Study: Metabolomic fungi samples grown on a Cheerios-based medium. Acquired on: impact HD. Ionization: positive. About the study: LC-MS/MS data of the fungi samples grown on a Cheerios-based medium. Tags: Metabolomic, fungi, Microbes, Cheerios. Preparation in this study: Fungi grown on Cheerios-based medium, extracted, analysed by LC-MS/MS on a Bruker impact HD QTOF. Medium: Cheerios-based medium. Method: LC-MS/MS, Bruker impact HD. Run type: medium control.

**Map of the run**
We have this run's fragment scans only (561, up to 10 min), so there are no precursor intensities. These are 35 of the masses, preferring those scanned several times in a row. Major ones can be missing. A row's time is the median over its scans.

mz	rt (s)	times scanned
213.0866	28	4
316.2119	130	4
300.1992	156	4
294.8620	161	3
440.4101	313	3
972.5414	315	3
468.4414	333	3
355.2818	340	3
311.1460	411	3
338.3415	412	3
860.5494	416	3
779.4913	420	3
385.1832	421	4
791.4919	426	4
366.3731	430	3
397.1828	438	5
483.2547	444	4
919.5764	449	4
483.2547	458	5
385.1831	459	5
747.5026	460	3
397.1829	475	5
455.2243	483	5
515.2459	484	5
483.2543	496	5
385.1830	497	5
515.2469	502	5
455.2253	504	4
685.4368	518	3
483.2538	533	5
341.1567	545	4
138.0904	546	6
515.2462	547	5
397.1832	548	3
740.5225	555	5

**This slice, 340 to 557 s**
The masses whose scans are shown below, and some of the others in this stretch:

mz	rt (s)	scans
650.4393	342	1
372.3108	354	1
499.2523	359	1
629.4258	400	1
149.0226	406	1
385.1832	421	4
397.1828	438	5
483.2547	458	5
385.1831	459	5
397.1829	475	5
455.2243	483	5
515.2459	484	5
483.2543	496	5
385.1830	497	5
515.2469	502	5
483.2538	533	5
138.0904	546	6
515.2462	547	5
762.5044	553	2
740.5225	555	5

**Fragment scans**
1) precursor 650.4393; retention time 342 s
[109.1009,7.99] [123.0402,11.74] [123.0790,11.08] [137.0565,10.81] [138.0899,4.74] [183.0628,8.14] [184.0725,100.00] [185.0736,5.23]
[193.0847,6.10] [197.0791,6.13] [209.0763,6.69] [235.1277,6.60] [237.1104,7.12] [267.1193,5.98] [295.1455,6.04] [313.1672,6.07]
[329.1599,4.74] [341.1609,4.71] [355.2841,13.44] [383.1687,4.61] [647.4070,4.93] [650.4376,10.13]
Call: Likely the lipid PC 25:1;O (C33H64NO9P, [M+H]+).
Peak assignments: m/z 650.4376 C33H65NO9P+ precursor | m/z 355.2841 C24H37NO+• | m/z 295.1455 C23H19+ | m/z 237.1104 C13H17O4+ | m/z 197.0791 C10H13O4+ | m/z 193.0847 C11H13O3+ | m/z 184.0725 C5H15NO4P+ | m/z 138.0899 C8H12NO+ | m/z 109.1009 C8H13+

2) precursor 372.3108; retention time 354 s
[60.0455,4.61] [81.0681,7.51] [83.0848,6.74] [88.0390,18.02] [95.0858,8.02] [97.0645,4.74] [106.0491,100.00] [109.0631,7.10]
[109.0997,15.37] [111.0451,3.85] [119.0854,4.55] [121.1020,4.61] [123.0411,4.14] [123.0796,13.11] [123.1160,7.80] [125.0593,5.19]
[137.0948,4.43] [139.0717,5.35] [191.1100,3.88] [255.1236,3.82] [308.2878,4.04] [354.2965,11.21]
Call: The ion is C21H42NO4+. Likely class: Carboxylic acids and derivatives.
Peak assignments: m/z 137.0948 C9H13O+ | m/z 125.0593 C7H9O2+ | m/z 123.1160 C9H15+ | m/z 119.0854 C9H11+ | m/z 109.0997 C8H13+ | m/z 106.0491 C3H8NO3+ | m/z 97.0645 C6H9O+ | m/z 95.0858 C7H11+ | m/z 88.0390 C3H6NO2+ | m/z 83.0848 C6H11+

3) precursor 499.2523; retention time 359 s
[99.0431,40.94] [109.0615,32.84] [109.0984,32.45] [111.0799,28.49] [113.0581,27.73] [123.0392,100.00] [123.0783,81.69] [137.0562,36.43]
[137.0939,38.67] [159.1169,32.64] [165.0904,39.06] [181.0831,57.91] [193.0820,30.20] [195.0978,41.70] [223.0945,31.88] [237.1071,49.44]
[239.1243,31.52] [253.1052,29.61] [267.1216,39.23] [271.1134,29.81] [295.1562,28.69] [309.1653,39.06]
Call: By mass alone: 165.0904 C10H13O2+, 111.0799 C7H11O+.

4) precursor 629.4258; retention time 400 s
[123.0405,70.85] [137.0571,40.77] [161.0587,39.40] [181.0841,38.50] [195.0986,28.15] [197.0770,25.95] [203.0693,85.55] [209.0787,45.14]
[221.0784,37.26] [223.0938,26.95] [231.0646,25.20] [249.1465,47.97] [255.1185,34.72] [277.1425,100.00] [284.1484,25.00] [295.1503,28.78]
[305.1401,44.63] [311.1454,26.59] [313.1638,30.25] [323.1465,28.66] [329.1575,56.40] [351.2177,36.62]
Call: Unassigned.

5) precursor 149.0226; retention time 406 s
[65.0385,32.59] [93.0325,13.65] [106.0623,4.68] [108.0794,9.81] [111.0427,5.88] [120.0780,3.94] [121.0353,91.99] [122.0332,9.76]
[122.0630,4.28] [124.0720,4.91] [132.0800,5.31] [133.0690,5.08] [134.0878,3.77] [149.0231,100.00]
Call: By mass alone: 65.0385 C5H5+.

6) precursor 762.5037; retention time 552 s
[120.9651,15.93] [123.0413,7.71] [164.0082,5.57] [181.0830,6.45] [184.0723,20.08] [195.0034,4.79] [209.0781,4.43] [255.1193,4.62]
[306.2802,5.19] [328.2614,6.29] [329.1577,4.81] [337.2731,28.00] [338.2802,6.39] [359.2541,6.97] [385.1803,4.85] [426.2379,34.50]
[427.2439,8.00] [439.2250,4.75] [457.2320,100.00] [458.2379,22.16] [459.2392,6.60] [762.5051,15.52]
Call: [M+Na]+ of C41H74NO8P; a weak lead is LNAPE 18:2/N-18:2, CCCCCC=CCC=CCCCCCCCC(=O)NCCOP(=O)(O)OCC(O)COC(=O)CCCCCCCC=CCC=CCCCCC or something close to it. Likely class: Glycerophospholipids.
Peak assignments: m/z 762.5051 C41H74NNaO8P+ precursor | m/z 457.2320 C23H38O7P+ | m/z 426.2379 C22H37NO5P+ | m/z 359.2541 C21H36NaO3+ | m/z 337.2731 C21H37O3+ | m/z 328.2614 C22H34NO+ | m/z 255.1193 C11H20NaO5+ | m/z 164.0082 C2H8NNaO4P+

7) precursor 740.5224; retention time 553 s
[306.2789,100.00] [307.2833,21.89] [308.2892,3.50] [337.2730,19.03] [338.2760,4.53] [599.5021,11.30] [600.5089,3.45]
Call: Elutes with scan 6, and together they fit one molecule, C41H74NO8P, as [M+Na]+ there and [M+H]+ here. That would make the ion C41H75NO8P+.

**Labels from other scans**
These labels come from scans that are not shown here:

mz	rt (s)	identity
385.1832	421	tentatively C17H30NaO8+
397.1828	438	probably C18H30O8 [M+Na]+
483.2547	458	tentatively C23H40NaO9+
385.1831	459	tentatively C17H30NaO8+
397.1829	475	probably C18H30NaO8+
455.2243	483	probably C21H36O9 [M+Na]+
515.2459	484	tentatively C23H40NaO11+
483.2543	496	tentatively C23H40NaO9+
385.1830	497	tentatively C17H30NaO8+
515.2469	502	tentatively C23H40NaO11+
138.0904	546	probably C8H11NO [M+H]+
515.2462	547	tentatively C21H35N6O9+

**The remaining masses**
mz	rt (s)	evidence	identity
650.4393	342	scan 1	likely PC 25:1;O, C33H64NO9P [M+H]+
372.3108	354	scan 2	C21H42NO4+
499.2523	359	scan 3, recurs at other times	no label (perhaps background, or a peak's tail)
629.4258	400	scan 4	no label
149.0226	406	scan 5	no label
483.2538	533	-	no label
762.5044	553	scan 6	tentatively LNAPE 18:2/N-18:2 or an isomer, C41H74NO8P [M+Na]+
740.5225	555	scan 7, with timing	probably [M+H]+ of the molecule that gives 762.5044 (tentatively LNAPE 18:2/N-18:2 or an isomer)

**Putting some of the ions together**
- At 553 s, 2 masses probably come from one molecule, tentatively LNAPE 18:2/N-18:2 or an isomer (C41H74NO8P): 762.5044 [M+Na]+ and 740.5225 [M+H]+.